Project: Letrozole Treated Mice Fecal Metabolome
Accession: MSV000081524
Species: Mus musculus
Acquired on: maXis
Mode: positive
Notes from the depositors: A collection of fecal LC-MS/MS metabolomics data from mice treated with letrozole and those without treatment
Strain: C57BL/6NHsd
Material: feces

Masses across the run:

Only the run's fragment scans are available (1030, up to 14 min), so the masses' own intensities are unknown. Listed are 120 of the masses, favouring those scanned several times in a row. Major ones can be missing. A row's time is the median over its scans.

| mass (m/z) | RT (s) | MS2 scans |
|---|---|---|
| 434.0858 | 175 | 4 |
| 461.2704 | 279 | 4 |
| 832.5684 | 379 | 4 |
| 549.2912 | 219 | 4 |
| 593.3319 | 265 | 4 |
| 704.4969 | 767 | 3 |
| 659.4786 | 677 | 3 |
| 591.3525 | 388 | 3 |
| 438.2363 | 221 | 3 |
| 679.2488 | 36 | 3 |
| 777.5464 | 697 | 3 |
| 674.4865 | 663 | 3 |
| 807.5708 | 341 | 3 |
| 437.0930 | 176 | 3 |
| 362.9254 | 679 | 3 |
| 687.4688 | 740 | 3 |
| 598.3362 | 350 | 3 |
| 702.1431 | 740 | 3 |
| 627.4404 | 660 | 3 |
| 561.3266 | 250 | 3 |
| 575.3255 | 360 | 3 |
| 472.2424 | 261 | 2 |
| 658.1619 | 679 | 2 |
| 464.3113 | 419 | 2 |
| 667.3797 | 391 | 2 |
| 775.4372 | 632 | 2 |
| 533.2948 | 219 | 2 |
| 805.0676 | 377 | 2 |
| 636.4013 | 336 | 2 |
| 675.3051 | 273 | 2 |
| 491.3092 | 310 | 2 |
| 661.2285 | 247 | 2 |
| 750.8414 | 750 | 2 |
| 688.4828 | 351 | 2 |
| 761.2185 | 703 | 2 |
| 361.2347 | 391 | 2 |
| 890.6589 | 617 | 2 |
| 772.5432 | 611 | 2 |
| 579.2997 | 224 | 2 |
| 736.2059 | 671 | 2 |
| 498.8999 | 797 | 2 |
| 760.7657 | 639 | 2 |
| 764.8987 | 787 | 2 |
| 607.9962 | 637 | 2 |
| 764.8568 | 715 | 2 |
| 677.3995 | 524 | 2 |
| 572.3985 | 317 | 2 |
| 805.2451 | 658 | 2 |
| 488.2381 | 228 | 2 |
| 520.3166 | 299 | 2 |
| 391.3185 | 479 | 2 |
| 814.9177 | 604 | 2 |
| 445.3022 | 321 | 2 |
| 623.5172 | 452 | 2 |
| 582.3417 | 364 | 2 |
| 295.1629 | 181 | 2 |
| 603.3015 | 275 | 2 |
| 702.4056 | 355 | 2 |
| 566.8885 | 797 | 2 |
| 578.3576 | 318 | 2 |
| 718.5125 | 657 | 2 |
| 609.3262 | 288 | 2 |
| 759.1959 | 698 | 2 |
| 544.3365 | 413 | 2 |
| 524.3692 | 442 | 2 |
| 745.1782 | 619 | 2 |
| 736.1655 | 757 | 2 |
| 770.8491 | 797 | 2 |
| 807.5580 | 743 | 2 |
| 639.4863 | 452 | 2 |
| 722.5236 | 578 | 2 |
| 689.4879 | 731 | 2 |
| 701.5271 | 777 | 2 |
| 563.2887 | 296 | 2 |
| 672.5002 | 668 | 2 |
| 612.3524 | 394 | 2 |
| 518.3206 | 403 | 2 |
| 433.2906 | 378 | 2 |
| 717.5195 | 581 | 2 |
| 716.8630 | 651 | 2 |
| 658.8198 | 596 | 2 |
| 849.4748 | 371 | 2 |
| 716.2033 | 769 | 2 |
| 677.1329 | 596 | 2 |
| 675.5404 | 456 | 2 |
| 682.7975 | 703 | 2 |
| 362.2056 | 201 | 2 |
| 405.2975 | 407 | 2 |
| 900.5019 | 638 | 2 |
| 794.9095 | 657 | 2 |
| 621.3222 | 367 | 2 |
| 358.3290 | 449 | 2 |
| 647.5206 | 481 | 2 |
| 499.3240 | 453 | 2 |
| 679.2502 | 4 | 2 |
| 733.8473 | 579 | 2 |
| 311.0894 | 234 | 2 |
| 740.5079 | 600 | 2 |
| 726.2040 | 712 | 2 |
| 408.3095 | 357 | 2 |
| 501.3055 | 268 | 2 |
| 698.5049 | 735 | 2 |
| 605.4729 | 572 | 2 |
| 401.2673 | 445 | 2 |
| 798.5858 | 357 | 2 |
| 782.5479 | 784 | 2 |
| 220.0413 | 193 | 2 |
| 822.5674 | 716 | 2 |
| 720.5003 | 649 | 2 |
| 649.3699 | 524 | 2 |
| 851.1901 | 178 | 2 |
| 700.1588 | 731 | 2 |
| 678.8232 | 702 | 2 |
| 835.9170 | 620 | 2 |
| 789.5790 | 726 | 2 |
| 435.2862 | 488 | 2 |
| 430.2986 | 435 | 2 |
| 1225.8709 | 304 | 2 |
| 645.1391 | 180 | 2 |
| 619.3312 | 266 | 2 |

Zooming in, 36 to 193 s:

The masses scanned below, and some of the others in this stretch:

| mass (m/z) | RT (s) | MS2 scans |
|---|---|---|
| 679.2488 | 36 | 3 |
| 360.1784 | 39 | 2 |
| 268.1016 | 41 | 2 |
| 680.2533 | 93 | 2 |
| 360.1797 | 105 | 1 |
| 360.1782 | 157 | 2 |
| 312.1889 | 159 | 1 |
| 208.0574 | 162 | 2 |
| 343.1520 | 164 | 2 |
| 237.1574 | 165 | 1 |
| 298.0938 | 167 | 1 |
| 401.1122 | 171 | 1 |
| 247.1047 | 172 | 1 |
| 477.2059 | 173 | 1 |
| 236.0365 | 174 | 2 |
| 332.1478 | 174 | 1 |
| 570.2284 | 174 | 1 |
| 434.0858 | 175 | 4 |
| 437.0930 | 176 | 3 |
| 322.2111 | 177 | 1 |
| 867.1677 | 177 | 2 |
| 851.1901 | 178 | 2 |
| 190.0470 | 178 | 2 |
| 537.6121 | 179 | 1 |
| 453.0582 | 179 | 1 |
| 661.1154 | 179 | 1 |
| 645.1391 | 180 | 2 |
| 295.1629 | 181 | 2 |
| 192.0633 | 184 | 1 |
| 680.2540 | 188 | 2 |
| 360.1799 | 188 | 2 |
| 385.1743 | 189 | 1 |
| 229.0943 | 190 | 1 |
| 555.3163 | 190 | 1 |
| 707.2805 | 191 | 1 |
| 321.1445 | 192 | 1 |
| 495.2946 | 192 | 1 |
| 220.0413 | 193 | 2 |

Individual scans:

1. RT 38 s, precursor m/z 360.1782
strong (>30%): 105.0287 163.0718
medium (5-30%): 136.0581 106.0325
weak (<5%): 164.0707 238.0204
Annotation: The ion is C20H26NO5+. This scan alone may not settle the call. Much of the strong signal is not assigned to this ion.

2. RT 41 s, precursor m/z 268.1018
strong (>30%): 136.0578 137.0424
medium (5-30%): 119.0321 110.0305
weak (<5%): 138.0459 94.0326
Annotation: [M+H]+ of C10H13N5O4, probably Adenosine, Nc1ncnc2c1ncn2C1OC(CO)C(O)C1O. (p = 0.83). Likely class: Purine nucleosides.
Chance of each structure for C10H13N5O4 [M+H]+: Adenosine, Nc1ncnc2c1ncn2C1OC(CO)C(O)C1O, p=0.83 | not listed, p=0.17
Annotated peaks: 119.0321 = C4H7O4+

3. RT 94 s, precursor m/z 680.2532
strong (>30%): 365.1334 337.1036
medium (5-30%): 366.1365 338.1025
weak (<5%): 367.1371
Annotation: Tentative formulas, best first: C32H42NO15+ 0.33. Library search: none.

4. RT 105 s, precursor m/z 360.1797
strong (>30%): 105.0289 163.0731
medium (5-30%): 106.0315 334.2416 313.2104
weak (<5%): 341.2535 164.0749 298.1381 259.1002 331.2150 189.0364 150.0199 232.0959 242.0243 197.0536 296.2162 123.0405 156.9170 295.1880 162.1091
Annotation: Best ion formula, uncertain: C20H26NO5+. This scan alone may not settle the call. Much of the strong signal is not assigned to this ion.

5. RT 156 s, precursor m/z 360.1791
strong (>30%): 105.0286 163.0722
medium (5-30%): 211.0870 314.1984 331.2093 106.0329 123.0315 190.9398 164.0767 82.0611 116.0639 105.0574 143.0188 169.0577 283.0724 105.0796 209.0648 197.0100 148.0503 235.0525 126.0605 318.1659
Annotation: Best ion formula, uncertain: C20H26NO5+. Much of the strong signal is not assigned to this ion.

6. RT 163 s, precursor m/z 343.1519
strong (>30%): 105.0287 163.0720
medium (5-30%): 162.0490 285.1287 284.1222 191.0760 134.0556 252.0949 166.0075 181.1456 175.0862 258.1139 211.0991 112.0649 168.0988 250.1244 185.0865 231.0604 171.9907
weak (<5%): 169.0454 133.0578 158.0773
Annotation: The ion is C20H23O5+. This scan alone may not settle the call. Much of the strong signal is not assigned to this ion.

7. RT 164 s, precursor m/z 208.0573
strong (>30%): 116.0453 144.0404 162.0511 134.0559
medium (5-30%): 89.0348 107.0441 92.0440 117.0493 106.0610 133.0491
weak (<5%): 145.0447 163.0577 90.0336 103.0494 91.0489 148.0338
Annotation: Mass differences fit CH2O2 to 162.0511, CH2O2 + H2O to 144.0404, C2H2O3 to 134.0559. Tentative formulas, best first: C8H11NNaO4+ 0.12. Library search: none.

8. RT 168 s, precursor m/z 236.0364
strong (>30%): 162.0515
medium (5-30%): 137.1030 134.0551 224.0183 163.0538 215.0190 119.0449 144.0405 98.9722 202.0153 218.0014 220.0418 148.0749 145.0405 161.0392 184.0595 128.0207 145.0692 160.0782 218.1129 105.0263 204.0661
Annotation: Best ion formula, uncertain: C11H10NO3S+. Much of the strong signal is not assigned to this ion.

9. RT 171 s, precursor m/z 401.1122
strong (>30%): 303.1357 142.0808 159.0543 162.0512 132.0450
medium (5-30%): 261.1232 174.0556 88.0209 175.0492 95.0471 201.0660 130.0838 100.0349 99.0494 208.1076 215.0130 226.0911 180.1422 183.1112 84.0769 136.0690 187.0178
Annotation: Best ion formula, uncertain: C13H26N2O8PS+. (p = 0.56).
Chance of each structure for C13H25N2O8PS [M+H]+: S-acetylphosphopantotheine, CC(=O)SCCNC(=O)CCNC(=O)C(O)C(C)(C)COP(=O)(O)O, p=0.39 | not listed, p=0.61
Annotated peaks: 303.1357 = C13H23N2O4S+ (H3PO4 lost) | 215.0130 = C12H7O2S+ | 208.1076 = C8H19NO3P+ | 174.0556 = C7H12NO2S+ | 130.0838 = C6H12NO2+ | 95.0471 = C6H7O+ | 88.0209 = C3H6NS+

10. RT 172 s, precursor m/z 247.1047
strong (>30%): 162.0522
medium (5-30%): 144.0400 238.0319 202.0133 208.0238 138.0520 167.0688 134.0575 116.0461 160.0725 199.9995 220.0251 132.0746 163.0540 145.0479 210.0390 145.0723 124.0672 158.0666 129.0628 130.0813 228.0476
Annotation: Best ion formula, uncertain: C11H16N2NaO3+. (p = 0.53).
Annotated peaks: 167.0688 = C9H11O3+ (C2H5N2Na lost) | 162.0522 = C9H8NO2+ | 160.0725 = C8H11NNaO+ (C3H5NO2 lost) | 145.0723 = C7H10N2Na+ | 145.0479 = C7H8NNaO+• | 144.0400 = C7H7NNaO+ | 138.0520 = C5H9NNaO2+ | 134.0575 = C8H8NO+ | 129.0628 = C3H10N2NaO2+ | 116.0461 = C6H7NNa+

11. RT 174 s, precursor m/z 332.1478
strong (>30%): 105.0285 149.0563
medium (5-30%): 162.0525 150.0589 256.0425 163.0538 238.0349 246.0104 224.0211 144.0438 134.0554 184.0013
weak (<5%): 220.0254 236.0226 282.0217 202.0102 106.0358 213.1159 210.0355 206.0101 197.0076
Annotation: Best ion formula, uncertain: C18H22NO5+. This ion alone may not settle the call. Much of the strong signal is not assigned to this ion.

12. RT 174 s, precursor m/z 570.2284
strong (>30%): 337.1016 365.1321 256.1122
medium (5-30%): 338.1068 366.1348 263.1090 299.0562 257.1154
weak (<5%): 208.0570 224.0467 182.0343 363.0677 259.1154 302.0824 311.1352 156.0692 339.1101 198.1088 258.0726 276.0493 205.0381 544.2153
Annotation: Tentative formulas, best first: C28H37NNaO10+ 0.10. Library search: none.

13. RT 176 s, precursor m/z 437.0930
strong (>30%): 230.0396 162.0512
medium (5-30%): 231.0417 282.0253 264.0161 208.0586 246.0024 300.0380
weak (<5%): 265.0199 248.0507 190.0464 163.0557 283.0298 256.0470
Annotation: Best ion formula, uncertain: C20H18N2NaO8+. (p = 0.87).
Annotated peaks: 230.0396 = C10H9NNaO4+ | 208.0586 = C10H10NO4+ | 162.0512 = C7H9NNaO2+

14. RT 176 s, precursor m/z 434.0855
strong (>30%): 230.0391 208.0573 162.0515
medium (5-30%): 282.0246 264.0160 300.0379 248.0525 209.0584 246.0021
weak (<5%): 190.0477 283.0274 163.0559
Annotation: Tentative formulas, best first: C15H20N3O10S+ 0.29. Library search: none.

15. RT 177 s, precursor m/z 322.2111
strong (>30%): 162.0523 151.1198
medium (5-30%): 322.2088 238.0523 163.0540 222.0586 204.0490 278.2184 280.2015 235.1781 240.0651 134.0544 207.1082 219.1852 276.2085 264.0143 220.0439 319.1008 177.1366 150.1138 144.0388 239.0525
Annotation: Best ion formula, uncertain: C17H28N3O3+. (p = 0.65).
Annotated peaks: 322.2088 = precursor | 278.2184 = C16H28N3O+ (CO2 lost) | 235.1781 = C14H23N2O+ (C3H5NO2 lost) | 177.1366 = C11H17N2+ | 162.0523 = C9H8NO2+ | 144.0388 = C4H6N3O3+ | 134.0544 = C3H8N3O3+

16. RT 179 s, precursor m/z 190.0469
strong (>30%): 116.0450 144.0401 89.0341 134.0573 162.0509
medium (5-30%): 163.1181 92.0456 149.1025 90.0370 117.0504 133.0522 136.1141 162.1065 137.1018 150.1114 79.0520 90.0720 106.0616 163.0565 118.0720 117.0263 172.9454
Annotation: C8H9NNaO3+; most likely C8H9NO3 as [M+Na]+. No structure assigned. (p = 0.90).
Chance of each structure for C8H9NO3 [M+Na]+: 4-hydroxy-l-phenylglycine, NC(C(=O)O)c1ccc(O)cc1, p=0.10 | not listed, p=0.90
Annotated peaks: 162.0509 = C7H9NNaO2+ (CO lost) | 144.0401 = C7H7NNaO+ (CH2O2 lost) | 116.0450 = C6H7NNa+ (C2H2O3 lost) | 106.0616 = C5H9NNa+ (C3O3 lost) | 92.0456 = C4H7NNa+ (C4H2O3 lost)

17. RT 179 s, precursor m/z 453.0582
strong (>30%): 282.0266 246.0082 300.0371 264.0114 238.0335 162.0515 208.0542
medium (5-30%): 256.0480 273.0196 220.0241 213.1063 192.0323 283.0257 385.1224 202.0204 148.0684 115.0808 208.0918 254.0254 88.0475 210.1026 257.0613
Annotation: Tentative formulas, best first: C18H17N2O10S+ 0.11. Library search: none.

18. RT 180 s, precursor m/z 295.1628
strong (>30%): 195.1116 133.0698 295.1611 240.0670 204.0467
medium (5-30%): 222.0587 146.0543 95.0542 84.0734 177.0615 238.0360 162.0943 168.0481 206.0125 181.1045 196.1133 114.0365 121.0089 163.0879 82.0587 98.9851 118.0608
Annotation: No confident formula. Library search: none.

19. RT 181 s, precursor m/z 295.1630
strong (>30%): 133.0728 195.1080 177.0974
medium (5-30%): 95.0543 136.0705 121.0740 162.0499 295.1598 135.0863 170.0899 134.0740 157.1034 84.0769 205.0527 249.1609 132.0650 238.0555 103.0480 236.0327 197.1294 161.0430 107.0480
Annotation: Fragments with one fitting formula: 121.0740 C7H9N2+, 103.0480 C3H7N2O2+. No confident formula. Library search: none.

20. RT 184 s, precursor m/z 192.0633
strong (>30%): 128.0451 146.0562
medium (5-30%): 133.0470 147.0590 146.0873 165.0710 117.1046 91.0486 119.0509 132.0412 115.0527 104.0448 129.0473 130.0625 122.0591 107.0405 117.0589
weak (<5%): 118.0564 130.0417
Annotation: Best ion formula, uncertain: C8H11NNaO3+. This ion alone may not settle the call. (p = 0.61).
Annotated peaks: 146.0562 = C7H9NNaO+ (CH2O2 lost) | 132.0412 = C6H7NNaO+ (C2H4O2 lost) | 128.0451 = C7H7NNa+ (CH2O2 + H2O lost) | 122.0591 = C7H8NO+ (CH3NaO2 lost) | 104.0448 = C5H7NNa+ (C3H4O3 lost)

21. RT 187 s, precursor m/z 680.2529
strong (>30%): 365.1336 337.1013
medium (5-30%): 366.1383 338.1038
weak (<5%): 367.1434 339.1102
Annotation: Tentative formulas, best first: C32H42NO15+ 0.29. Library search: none.

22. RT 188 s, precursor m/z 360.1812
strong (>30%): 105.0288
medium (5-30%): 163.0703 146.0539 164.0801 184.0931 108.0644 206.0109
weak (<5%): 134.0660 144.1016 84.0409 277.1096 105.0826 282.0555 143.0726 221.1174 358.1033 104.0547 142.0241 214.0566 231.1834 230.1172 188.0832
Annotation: Best ion formula, uncertain: C20H26NO5+. Much of the strong signal is not assigned to this ion.

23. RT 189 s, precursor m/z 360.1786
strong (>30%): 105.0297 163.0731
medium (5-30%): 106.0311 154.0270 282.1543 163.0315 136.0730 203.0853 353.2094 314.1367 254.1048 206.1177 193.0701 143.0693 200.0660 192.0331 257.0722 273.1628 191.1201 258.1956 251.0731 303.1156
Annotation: Best ion formula, uncertain: C20H26NO5+. Much of the strong signal is not assigned to this ion.

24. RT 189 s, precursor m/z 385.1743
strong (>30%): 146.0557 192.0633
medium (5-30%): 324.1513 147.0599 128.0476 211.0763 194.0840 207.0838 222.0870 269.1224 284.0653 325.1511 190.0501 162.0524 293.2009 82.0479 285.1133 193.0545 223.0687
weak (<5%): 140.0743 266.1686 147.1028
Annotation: C21H25N2O5+; most likely C21H24N2O5 as [M+H]+. No structure assigned. (p = 0.77).
Annotated peaks: 325.1511 = C19H21N2O3+ (C2H4O2 lost) | 223.0687 = C10H11N2O4+ | 192.0633 = C10H10NO3+ | 162.0524 = C9H8NO2+ | 128.0476 = C9H6N+

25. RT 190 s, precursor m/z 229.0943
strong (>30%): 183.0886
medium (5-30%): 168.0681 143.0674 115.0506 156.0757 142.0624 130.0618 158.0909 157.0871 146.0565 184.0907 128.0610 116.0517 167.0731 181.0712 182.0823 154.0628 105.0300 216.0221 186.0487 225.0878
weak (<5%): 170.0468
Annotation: Best ion formula, uncertain: C11H14N2NaO2+. This scan alone may not settle the call.

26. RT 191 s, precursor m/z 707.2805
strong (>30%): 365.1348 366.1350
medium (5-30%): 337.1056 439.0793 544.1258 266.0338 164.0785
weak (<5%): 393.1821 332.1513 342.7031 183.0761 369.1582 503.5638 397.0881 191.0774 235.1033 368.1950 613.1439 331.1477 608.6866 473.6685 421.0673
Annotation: [2M+Na]+ of C20H22O5; a weak lead is Di(propylene glycol) dibenzoate, CC(COCC(C)OC(=O)c1ccccc1)OC(=O)c1ccccc1 or something close to it. This ion alone may not settle the call. (p = 0.54).
Annotated peaks: 439.0793 = C26H15O7+ | 397.0881 = C21H17O8+ | 365.1348 = C22H21O5+ | 183.0761 = C11H12NaO+

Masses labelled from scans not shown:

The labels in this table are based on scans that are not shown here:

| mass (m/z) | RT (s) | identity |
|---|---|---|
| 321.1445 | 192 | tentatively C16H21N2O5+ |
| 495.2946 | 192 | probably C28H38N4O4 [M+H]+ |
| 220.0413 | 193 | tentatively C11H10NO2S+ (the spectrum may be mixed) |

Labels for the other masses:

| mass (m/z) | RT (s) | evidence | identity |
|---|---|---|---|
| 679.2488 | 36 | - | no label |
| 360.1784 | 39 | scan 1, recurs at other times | probably C20H26NO5+ (the spectrum may be mixed) (perhaps background, or a peak's tail) |
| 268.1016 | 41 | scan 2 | likely Adenosine, C10H13N5O4 [M+H]+ |
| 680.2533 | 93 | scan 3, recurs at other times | no label (perhaps background, or a peak's tail) |
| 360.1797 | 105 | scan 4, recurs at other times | tentatively C20H26NO5+ (the spectrum may be mixed) (perhaps background, or a peak's tail) |
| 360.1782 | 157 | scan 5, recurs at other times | tentatively C20H26NO5+ (the spectrum may be mixed) (perhaps background, or a peak's tail) |
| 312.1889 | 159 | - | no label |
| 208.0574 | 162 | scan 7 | no label |
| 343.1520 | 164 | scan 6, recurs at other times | probably C20H23O5+ (the spectrum may be mixed) (perhaps background, or a peak's tail) |
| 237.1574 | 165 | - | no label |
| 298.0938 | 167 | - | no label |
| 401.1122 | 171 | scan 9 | tentatively C13H26N2O8PS+ |
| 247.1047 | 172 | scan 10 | tentatively C11H16N2NaO3+ |
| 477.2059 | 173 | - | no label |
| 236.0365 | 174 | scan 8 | tentatively C11H10NO3S+ (the spectrum may be mixed) |
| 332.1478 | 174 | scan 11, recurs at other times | tentatively C18H22NO5+ (the spectrum may be mixed) (perhaps background, or a peak's tail) |
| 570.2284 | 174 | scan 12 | no label |
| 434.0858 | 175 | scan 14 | no label |
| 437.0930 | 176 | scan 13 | tentatively C20H18N2NaO8+ |
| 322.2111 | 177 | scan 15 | tentatively C17H28N3O3+ |
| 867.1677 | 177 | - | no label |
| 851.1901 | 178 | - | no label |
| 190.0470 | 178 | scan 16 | probably C8H9NO3 [M+Na]+ |
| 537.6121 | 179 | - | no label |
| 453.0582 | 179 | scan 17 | no label |
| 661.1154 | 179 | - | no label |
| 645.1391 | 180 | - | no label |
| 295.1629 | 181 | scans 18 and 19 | no label |
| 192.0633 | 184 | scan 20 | tentatively C8H11NNaO3+ |
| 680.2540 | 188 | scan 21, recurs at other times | no label (perhaps background, or a peak's tail) |
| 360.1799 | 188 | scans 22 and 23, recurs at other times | tentatively C20H26NO5+ (the spectrum may be mixed) (perhaps background, or a peak's tail) |
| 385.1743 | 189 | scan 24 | probably C21H24N2O5 [M+H]+ |
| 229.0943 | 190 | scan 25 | tentatively C11H14N2NaO2+ |
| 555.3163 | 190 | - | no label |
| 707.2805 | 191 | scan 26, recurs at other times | tentatively Di(propylene glycol) dibenzoate or an isomer, C20H22O5 [2M+Na]+, usually a lab contaminant (perhaps background, or a peak's tail) |